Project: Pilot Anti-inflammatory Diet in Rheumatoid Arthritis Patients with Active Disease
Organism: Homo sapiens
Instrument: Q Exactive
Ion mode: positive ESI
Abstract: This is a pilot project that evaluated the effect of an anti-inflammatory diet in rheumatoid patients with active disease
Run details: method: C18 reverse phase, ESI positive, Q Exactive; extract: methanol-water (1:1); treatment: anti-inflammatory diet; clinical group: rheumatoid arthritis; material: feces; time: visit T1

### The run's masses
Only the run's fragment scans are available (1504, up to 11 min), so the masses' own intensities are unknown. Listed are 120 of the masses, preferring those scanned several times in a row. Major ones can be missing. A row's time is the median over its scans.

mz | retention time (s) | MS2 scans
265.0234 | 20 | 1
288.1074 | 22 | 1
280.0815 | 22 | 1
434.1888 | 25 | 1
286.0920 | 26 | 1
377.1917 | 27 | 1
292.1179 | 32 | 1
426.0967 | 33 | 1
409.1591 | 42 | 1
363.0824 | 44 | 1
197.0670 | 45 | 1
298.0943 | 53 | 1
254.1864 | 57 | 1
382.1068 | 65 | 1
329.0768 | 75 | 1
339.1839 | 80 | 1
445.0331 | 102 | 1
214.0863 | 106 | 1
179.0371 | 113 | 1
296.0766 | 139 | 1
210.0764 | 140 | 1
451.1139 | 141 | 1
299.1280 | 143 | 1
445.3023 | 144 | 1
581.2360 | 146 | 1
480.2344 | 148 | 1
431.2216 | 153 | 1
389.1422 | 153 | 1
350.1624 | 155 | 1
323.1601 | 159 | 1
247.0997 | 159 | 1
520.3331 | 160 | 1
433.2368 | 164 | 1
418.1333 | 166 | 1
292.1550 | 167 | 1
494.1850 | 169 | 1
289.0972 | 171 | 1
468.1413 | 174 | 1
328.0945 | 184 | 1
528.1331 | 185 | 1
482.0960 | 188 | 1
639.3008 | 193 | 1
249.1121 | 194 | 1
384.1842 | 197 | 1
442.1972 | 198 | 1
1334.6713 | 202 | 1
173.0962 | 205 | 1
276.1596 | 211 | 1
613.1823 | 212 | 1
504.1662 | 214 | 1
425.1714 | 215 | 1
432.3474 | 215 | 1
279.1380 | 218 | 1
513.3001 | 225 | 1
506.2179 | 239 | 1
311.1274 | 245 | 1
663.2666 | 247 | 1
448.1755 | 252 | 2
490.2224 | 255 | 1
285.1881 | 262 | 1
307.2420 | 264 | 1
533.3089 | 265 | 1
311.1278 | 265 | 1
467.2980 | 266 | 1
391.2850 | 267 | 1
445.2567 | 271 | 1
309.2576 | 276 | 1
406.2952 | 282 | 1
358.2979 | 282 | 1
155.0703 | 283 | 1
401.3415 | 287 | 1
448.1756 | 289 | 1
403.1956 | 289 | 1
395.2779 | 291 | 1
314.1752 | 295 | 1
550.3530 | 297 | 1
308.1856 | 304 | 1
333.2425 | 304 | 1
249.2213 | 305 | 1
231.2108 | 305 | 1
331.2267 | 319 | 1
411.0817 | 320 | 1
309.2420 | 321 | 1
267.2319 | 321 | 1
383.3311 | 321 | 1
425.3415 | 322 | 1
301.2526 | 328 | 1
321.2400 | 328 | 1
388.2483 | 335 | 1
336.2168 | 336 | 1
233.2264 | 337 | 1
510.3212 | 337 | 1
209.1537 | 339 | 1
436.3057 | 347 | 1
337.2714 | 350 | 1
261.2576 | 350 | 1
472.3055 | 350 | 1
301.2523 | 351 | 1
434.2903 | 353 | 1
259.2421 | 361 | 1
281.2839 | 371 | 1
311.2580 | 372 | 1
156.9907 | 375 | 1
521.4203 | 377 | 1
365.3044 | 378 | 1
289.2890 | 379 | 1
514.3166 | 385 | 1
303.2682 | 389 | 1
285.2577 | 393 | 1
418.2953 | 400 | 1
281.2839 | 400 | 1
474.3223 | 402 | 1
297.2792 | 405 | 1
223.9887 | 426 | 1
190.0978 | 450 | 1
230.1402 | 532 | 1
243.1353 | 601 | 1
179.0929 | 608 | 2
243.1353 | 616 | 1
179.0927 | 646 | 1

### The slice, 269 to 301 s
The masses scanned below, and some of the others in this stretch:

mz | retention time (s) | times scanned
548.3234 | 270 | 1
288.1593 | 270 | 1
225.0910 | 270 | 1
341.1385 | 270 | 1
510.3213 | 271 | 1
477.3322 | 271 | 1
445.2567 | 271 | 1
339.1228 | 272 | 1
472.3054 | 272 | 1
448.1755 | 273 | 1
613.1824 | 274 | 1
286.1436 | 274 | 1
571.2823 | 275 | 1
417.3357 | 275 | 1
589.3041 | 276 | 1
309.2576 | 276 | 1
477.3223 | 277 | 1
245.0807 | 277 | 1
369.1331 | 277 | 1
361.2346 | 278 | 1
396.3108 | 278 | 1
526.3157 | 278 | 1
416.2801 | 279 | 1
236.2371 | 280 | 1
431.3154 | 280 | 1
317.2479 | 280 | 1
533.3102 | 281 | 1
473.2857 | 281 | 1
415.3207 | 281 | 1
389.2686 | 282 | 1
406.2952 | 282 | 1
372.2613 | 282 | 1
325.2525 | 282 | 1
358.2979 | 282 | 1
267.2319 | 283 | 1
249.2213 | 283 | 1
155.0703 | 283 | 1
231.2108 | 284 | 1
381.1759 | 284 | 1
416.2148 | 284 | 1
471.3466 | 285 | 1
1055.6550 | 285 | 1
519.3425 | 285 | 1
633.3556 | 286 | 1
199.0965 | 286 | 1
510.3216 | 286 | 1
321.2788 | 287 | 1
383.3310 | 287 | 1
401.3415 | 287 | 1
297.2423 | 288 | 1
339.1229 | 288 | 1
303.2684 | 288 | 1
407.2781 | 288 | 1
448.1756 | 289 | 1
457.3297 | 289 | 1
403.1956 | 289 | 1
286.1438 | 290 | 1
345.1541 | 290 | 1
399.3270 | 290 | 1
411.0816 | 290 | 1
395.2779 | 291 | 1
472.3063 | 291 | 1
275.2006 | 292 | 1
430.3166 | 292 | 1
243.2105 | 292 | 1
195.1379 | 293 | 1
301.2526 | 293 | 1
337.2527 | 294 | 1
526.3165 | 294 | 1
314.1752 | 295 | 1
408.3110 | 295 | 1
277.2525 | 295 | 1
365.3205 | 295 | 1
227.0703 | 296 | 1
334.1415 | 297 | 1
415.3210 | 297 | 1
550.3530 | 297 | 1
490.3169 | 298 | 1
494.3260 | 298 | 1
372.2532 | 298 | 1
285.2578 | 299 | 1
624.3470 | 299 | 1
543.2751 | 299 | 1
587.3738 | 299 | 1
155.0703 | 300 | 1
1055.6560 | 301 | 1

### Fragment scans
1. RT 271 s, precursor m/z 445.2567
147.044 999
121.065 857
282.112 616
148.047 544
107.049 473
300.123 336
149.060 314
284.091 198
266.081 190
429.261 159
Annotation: By mass alone: 121.065 C8H9O+, 107.049 C7H7O+.

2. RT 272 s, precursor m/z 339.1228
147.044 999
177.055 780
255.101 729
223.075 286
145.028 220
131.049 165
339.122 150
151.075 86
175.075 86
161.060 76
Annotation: C20H18O5, seen as [M+H]+. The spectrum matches Demethoxycurcumin, COc1cc(C=CC(=O)CC(=O)C=Cc2ccc(O)cc2)ccc1O (MSI level 2).
Assigned peaks:
  131.049 C9H7O+
  145.028 C9H5O2+
  147.044 C9H7O2+ coumaroyl acylium
  151.075 C9H11O2+
  161.060 C10H9O2+ from *CC(=O)C=Cc1ccc(O)cc1
  175.075 C11H11O2+
  177.055 C10H9O3+ feruloyl acylium
  223.075 C15H11O2+
  255.101 C16H15O3+
  339.122 precursor

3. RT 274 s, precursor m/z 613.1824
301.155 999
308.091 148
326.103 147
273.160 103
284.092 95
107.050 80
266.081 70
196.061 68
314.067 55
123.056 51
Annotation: By mass alone: 123.056 C6H7N2O+, 107.050 C7H7O+.

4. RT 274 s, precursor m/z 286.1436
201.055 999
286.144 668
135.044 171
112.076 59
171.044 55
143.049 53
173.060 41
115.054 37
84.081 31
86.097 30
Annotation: [M+H]+ of Piperine (C17H19NO3); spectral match. O=C(C=CC=Cc1ccc2c(c1)OCO2)N1CCCCC1 Isomers are not excluded.
Assigned peaks:
  84.081 C5H10N+ tetrahydropyridinium (piperidine type)
  86.097 C5H12N+ from *N1CCCCC1
  112.076 C6H10NO+ from *C(=O)N1CCCCC1
  115.054 C9H7+
  135.044 C8H7O2+
  143.049 C10H7O+
  171.044 C11H7O2+
  173.060 C11H9O2+ from *C=CC=Cc1ccc2c(c1)OCO2
  201.055 C12H9O3+ from *C(=O)C=CC=Cc1ccc2c(c1)OCO2
  286.144 precursor

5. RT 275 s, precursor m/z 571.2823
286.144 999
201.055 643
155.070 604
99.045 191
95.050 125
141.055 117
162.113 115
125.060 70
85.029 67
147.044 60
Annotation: The ion at 286.144 would be the monomer if this is a proton-bound dimer. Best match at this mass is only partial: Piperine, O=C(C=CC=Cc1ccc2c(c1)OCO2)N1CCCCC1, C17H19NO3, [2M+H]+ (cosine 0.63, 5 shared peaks). By mass alone: 162.113 C7H16NO3+, 155.070 C8H11O3+, 141.055 C7H9O3+, 125.060 C7H9O2+, 99.045 C5H7O2+, 95.050 C6H7O+, 85.029 C4H5O2+.

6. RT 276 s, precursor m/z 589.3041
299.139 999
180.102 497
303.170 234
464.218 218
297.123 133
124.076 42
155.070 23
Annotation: Tentatively C=CC1=C(C)C(Cc2[nH]c(Cc3[nH]c(C=C4NC(=O)C(C)=C4CC)c(C)c3CCC(=O)O)c(CCC(=O)O)c2C)NC1=O or a related isomer (C33H40N4O6, [M+H]+). Confidence 0.51.
Assigned peaks:
  124.076 C7H10NO+
  180.102 C10H14NO2+
  297.123 C17H17N2O3+
  299.139 C17H19N2O3+
  303.170 C17H23N2O3+
  464.218 C26H30N3O5+

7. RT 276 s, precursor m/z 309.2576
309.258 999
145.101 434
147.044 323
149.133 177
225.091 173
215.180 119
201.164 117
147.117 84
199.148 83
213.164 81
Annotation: The ion is C23H33+. Possibly formed in the source. Confidence 0.97.
Assigned peaks:
  145.101 C11H13+
  147.117 C11H15+
  149.133 C11H17+
  199.148 C15H19+
  201.164 C15H21+
  213.164 C16H21+
  215.180 C16H23+
  309.258 precursor

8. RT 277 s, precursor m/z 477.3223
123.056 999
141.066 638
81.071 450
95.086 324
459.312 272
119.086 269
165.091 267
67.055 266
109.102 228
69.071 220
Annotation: Best ion formula, uncertain: C28H45O6+. This scan alone may not settle the call. Confidence 0.82.
Assigned peaks:
  67.055 C5H7+
  69.071 C5H9+
  81.071 C6H9+
  95.086 C7H11+
  109.102 C8H13+
  119.086 C9H11+
  165.091 C10H13O2+
  459.312 C28H43O5+

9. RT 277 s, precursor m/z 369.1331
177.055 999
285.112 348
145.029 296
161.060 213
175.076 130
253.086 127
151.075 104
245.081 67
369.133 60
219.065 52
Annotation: Putatively curcumin (C21H20O6, [M+H]+): C(=CC(=O)CC(=O)C=Cc1ccc(O)c(OC)c1)c1ccc(O)c(OC)c1 The isomer COc1cc(C=CC(=O)C=C(O)C=Cc2ccc(O)c(OC)c2)ccc1O fits about as well.
Assigned peaks:
  145.029 C9H5O2+
  151.075 C9H11O2+
  161.060 C10H9O2+
  175.076 C11H11O2+
  177.055 C10H9O3+
  219.065 C12H11O4+
  245.081 C14H13O4+
  253.086 C16H13O3+
  285.112 C17H17O4+
  369.133 precursor

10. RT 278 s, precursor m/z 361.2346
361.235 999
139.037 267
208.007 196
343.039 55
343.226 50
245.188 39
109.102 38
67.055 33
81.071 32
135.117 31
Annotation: C20H34NaO4+; most likely C20H34O4 as [M+Na]+. No structure assigned. Confidence 0.97.
Assigned peaks:
  67.055 C5H7+
  81.071 C6H9+
  109.102 C8H13+
  135.117 C10H15+
  139.037 C5H8NaO3+
  245.188 C15H26NaO+
  361.235 precursor

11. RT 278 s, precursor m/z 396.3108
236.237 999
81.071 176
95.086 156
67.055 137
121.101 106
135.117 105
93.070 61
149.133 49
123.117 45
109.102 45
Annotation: The ion is C23H42NO4+. Confidence 0.94.
Assigned peaks:
  67.055 C5H7+
  81.071 C6H9+
  93.070 C7H9+
  95.086 C7H11+
  109.102 C8H13+
  121.101 C9H13+
  123.117 C9H15+
  135.117 C10H15+
  149.133 C11H17+
  236.237 C16H30N+

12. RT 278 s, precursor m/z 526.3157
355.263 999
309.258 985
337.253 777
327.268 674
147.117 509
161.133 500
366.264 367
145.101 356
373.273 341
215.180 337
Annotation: C31H44NO6+; most likely C31H45NO7 as [M+H-H2O]+. No structure assigned. This scan alone may not settle the call. Confidence 0.71.
Chance of each structure for C31H45NO7 [M+H-H2O]+:
  0.13 CC(CCC(=O)Nc1ccc(O)c(C(=O)O)c1)C1CCC2C3C(O)CC4CC(O)CCC4(C)C3CC(O)C12C (in silico)
  0.87 none of these
Assigned peaks:
  145.101 C11H13+
  147.117 C11H15+
  161.133 C12H17+
  215.180 C16H23+
  309.258 C23H33+
  327.268 C23H35O+
  337.253 C24H33O+
  355.263 C24H35O2+
  366.264 C21H36NO4+
  373.273 C24H37O3+

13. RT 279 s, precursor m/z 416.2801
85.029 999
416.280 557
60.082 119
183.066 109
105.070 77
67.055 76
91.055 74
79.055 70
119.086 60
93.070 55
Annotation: Tentatively the lipid CAR 18:6 (C25H37NO4, [M+H]+). Confidence 0.69.
Assigned peaks:
  60.082 C3H10N+
  67.055 C5H7+
  79.055 C6H7+
  85.029 C4H5O2+
  91.055 C7H7+
  93.070 C7H9+
  105.070 C8H9+
  119.086 C9H11+
  183.066 C9H11O4+
  416.280 precursor

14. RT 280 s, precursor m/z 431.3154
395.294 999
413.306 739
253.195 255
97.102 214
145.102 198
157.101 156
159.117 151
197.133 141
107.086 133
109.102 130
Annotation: The ion is C27H43O4+. Confidence 1.00. Class: Steroids and steroid derivatives.
Assigned peaks:
  97.102 C7H13+
  107.086 C8H11+
  109.102 C8H13+
  145.102 C11H13+
  157.101 C12H13+
  159.117 C12H15+
  197.133 C15H17+
  253.195 C19H25+
  395.294 C27H39O2+
  413.306 C27H41O3+

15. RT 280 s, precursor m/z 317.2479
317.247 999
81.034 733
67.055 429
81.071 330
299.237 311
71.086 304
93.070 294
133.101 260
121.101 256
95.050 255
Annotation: The ion is C21H33O2+. Confidence 0.96.
Assigned peaks:
  67.055 C5H7+
  71.086 C5H11+
  81.034 C5H5O+
  81.071 C6H9+
  93.070 C7H9+
  95.050 C6H7O+
  121.101 C9H13+
  133.101 C10H13+
  299.237 C21H31O+
  317.247 precursor

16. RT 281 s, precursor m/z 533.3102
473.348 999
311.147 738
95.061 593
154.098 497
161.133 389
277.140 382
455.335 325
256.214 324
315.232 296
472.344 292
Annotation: By mass alone: 161.133 C12H17+, 154.098 C7H12N3O+.

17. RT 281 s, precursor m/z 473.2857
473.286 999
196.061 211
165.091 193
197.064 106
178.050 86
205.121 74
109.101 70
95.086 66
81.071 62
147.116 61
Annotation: By mass alone: 165.091 C10H13O2+, 109.101 C8H13+, 95.086 C7H11+.

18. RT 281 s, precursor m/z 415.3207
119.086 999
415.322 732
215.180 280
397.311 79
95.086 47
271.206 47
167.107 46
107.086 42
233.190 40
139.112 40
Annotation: The ion is C27H43O3+. Confidence 1.00.
Assigned peaks:
  95.086 C7H11+
  107.086 C8H11+
  119.086 C9H11+
  167.107 C10H15O2+
  215.180 C16H23+
  233.190 C16H25O+
  271.206 C19H27O+
  397.311 C27H41O2+
  415.322 precursor

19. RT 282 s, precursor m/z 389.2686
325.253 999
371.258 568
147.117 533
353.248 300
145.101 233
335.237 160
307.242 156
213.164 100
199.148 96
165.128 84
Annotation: The ion is C24H37O4+. Confidence 1.00. Class: Steroids and steroid derivatives.
Assigned peaks:
  145.101 C11H13+
  147.117 C11H15+
  165.128 C11H17O+
  199.148 C15H19+
  213.164 C16H21+
  307.242 C23H31+
  325.253 C23H33O+
  335.237 C24H31O+
  353.248 C24H33O2+
  371.258 C24H35O3+

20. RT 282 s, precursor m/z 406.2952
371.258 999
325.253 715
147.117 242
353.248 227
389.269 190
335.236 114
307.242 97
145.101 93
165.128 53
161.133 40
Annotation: The ion is C24H40NO4+. Confidence 1.00.
Assigned peaks:
  145.101 C11H13+
  147.117 C11H15+
  165.128 C11H17O+
  325.253 C23H33O+
  353.248 C24H33O2+
  371.258 C24H35O3+
  389.269 C24H37O4+

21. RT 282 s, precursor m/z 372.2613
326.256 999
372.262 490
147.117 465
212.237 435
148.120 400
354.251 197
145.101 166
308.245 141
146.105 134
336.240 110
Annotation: The ion is C24H35O3+. The selected precursor is its M+1 isotope peak.

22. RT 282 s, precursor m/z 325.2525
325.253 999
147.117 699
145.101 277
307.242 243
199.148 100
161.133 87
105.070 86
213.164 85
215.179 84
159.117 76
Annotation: The ion is C23H33O+. Confidence 0.99.
Assigned peaks:
  105.070 C8H9+
  145.101 C11H13+
  147.117 C11H15+
  159.117 C12H15+
  161.133 C12H17+
  199.148 C15H19+
  213.164 C16H21+
  215.179 C16H23+
  307.242 C23H31+
  325.253 precursor

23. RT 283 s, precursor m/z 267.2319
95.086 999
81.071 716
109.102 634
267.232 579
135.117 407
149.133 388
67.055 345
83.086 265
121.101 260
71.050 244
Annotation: The ion is C17H31O2+. Confidence 0.99.
Assigned peaks:
  67.055 C5H7+
  71.050 C4H7O+
  81.071 C6H9+
  83.086 C6H11+
  95.086 C7H11+
  109.102 C8H13+
  121.101 C9H13+
  135.117 C10H15+
  149.133 C11H17+
  267.232 precursor

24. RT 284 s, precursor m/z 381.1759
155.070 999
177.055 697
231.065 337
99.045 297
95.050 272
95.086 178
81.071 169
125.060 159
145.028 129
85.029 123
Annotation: By mass alone: 155.070 C8H11O3+, 125.060 C7H9O2+, 99.045 C5H7O2+, 95.086 C7H11+, 95.050 C6H7O+, 85.029 C4H5O2+, 81.071 C6H9+.

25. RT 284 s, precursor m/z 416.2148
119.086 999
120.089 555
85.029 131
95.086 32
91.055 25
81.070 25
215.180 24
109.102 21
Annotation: By mass alone: 119.086 C9H11+, 85.029 C4H5O2+.

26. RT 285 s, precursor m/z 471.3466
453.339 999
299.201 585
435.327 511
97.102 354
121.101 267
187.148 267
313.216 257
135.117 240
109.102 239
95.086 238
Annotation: C30H47O4+; most likely C30H46O4 as [M+H]+. No structure assigned. Confidence 0.71. Class: Prenol lipids.
Assigned peaks:
  95.086 C7H11+
  97.102 C7H13+
  109.102 C8H13+
  121.101 C9H13+
  135.117 C10H15+
  187.148 C14H19+
  299.201 C20H27O2+
  313.216 C21H29O2+
  435.327 C30H43O2+

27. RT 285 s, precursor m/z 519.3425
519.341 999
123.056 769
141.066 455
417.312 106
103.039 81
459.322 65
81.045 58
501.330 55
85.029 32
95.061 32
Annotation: Candidate ion formulas, none certain: C29H47N2O6+, score 0.86. Assuming C29H47N2O6+: peaks explained: 459.322 C27H43N2O4+, 417.312 C25H41N2O3+, 141.066 C6H9N2O2+, 123.056 C6H7N2O+, 103.039 C4H7O3+, 95.061 C5H7N2+, 85.029 C4H5O2+, 81.045 C4H5N2+.

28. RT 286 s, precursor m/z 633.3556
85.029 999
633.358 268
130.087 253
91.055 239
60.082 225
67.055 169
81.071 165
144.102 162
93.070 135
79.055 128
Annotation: By mass alone: 144.102 C7H14NO2+, 130.087 C6H12NO2+, 93.070 C7H9+, 91.055 C7H7+, 85.029 C4H5O2+, 81.071 C6H9+.

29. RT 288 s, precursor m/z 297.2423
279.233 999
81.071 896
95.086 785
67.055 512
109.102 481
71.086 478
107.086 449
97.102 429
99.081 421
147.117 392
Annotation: Tentatively the lipid FA 18:1;O2 (C18H34O4, [M+H-H2O]+). Confidence 0.55.
Assigned peaks:
  67.055 C5H7+
  71.086 C5H11+
  81.071 C6H9+
  95.086 C7H11+
  97.102 C7H13+
  99.081 C6H11O+
  107.086 C8H11+
  109.102 C8H13+
  147.117 C11H15+
  279.233 C18H31O2+

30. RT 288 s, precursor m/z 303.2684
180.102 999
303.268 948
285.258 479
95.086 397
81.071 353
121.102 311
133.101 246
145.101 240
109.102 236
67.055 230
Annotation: The ion is C21H35O+. Confidence 1.00.
Assigned peaks:
  67.055 C5H7+
  81.071 C6H9+
  95.086 C7H11+
  109.102 C8H13+
  121.102 C9H13+
  133.101 C10H13+
  145.101 C11H13+
  285.258 C21H33+
  303.268 precursor

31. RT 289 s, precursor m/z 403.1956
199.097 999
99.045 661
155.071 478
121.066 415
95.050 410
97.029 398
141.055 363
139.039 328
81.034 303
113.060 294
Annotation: Candidate ion formulas, none certain: C19H31O9+, score 0.32. By mass alone: 155.071 C8H11O3+, 141.055 C7H9O3+, 139.039 C7H7O3+, 113.060 C6H9O2+, 99.045 C5H7O2+, 97.029 C5H5O2+, 95.050 C6H7O+.

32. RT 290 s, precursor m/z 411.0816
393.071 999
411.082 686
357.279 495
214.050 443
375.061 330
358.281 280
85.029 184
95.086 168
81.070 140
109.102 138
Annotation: Losses from the precursor: H2O to 393.071, 2 H2O to 375.061. By mass alone: 109.102 C8H13+, 95.086 C7H11+, 85.029 C4H5O2+, 81.070 C6H9+.

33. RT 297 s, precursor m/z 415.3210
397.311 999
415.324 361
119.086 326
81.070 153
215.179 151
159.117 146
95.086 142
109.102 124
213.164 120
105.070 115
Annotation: The ion is C27H43O3+. Confidence 1.00.
Assigned peaks:
  81.070 C6H9+
  95.086 C7H11+
  105.070 C8H9+
  109.102 C8H13+
  119.086 C9H11+
  159.117 C12H15+
  213.164 C16H21+
  215.179 C16H23+
  397.311 C27H41O2+
  415.324 precursor

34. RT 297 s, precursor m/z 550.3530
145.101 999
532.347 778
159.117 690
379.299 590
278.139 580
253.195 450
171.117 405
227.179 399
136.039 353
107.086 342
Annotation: By mass alone: 171.117 C13H15+, 159.117 C12H15+, 145.101 C11H13+, 107.086 C8H11+.

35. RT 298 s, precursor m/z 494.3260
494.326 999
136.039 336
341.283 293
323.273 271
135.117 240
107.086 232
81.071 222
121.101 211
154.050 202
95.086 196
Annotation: Best ion formula, uncertain: C31H44NO4+. Confidence 0.81.
Assigned peaks:
  81.071 C6H9+
  95.086 C7H11+
  107.086 C8H11+
  121.101 C9H13+
  135.117 C10H15+
  136.039 C7H6NO2+
  154.050 C7H8NO3+
  494.326 precursor

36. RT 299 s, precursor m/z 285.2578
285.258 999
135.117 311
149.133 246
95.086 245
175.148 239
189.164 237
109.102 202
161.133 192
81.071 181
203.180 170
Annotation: The ion is C21H33+. Confidence 1.00.
Assigned peaks:
  81.071 C6H9+
  95.086 C7H11+
  109.102 C8H13+
  135.117 C10H15+
  149.133 C11H17+
  161.133 C12H17+
  175.148 C13H19+
  189.164 C14H21+
  203.180 C15H23+
  285.258 precursor

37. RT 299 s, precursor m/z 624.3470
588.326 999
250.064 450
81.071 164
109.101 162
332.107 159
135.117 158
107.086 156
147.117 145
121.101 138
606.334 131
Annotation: Losses from the precursor: 2 H2O to 588.326. By mass alone: 147.117 C11H15+, 135.117 C10H15+, 121.101 C9H13+, 109.101 C8H13+, 107.086 C8H11+, 81.071 C6H9+.

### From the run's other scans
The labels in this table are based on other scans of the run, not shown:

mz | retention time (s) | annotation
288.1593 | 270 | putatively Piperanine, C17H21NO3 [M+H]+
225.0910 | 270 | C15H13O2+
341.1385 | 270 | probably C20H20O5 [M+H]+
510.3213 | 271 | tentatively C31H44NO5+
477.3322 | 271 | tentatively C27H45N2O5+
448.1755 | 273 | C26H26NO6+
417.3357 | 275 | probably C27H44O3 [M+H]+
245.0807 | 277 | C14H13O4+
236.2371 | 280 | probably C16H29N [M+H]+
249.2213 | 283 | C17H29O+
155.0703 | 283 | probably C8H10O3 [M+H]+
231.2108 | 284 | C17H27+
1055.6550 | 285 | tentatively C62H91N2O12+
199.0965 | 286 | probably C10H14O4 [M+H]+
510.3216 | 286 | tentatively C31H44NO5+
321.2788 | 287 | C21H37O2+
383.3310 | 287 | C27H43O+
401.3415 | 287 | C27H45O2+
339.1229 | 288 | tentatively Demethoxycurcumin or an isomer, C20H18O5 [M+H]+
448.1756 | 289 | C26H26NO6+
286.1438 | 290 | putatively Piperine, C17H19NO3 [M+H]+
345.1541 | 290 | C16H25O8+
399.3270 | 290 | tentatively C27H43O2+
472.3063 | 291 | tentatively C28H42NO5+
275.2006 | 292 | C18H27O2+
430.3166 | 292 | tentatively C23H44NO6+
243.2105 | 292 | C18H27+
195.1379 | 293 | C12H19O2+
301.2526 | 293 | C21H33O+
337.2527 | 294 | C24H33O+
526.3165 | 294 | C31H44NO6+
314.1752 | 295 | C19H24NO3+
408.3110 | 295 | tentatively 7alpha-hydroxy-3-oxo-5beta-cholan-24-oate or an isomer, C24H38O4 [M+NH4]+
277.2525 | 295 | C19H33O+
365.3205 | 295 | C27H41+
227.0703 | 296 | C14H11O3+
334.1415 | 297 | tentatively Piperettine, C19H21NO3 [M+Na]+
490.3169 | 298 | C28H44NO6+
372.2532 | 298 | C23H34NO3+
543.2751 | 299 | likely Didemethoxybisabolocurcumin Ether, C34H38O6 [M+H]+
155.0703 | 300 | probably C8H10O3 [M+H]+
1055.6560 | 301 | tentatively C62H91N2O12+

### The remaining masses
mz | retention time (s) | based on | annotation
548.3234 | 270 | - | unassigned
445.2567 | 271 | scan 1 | unassigned
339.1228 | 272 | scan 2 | putatively Demethoxycurcumin, C20H18O5 [M+H]+
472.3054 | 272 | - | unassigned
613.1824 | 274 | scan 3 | unassigned
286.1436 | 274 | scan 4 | putatively Piperine, C17H19NO3 [M+H]+
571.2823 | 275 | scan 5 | unassigned
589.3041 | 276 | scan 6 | tentatively C=CC1=C(C)C(Cc2[nH]c(Cc3[nH]c(C=C4NC(=O)C(C)=C4CC)c(C)c3CCC(=O)O)c(CCC(=O)O)c2C)NC1=O or an isomer, C33H40N4O6 [M+H]+
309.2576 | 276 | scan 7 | probably C23H33+
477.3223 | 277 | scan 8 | tentatively C28H45O6+
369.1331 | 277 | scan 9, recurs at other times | putatively curcumin or an isomer, C21H20O6 [M+H]+ (perhaps background, or a peak's tail)
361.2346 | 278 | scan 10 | probably C20H34O4 [M+Na]+
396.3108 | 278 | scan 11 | C23H42NO4+
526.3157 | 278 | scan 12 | probably C31H45NO7 [M+H-H2O]+
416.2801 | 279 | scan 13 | tentatively CAR 18:6, C25H37NO4 [M+H]+
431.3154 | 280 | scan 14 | C27H43O4+
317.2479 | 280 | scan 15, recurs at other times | C21H33O2+ (perhaps background, or a peak's tail)
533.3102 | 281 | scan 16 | unassigned
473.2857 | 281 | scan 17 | unassigned
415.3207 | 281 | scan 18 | C27H43O3+
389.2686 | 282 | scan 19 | C24H37O4+
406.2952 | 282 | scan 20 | C24H40NO4+
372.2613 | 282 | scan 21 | perhaps an isotope peak of C24H35O3+
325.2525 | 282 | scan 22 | C23H33O+
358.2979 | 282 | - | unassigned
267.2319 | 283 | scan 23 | C17H31O2+
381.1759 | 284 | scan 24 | unassigned
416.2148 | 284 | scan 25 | unassigned
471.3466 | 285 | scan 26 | probably C30H46O4 [M+H]+
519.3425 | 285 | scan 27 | unassigned
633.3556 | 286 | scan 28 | unassigned
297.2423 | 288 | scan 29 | tentatively FA 18:1;O2, C18H34O4 [M+H-H2O]+
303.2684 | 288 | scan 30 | C21H35O+
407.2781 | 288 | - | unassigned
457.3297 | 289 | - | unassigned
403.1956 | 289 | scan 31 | unassigned
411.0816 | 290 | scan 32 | unassigned
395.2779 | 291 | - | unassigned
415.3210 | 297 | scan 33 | C27H43O3+
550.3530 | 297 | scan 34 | unassigned
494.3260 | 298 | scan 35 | tentatively C31H44NO4+
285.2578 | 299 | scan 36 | C21H33+
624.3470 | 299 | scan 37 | unassigned
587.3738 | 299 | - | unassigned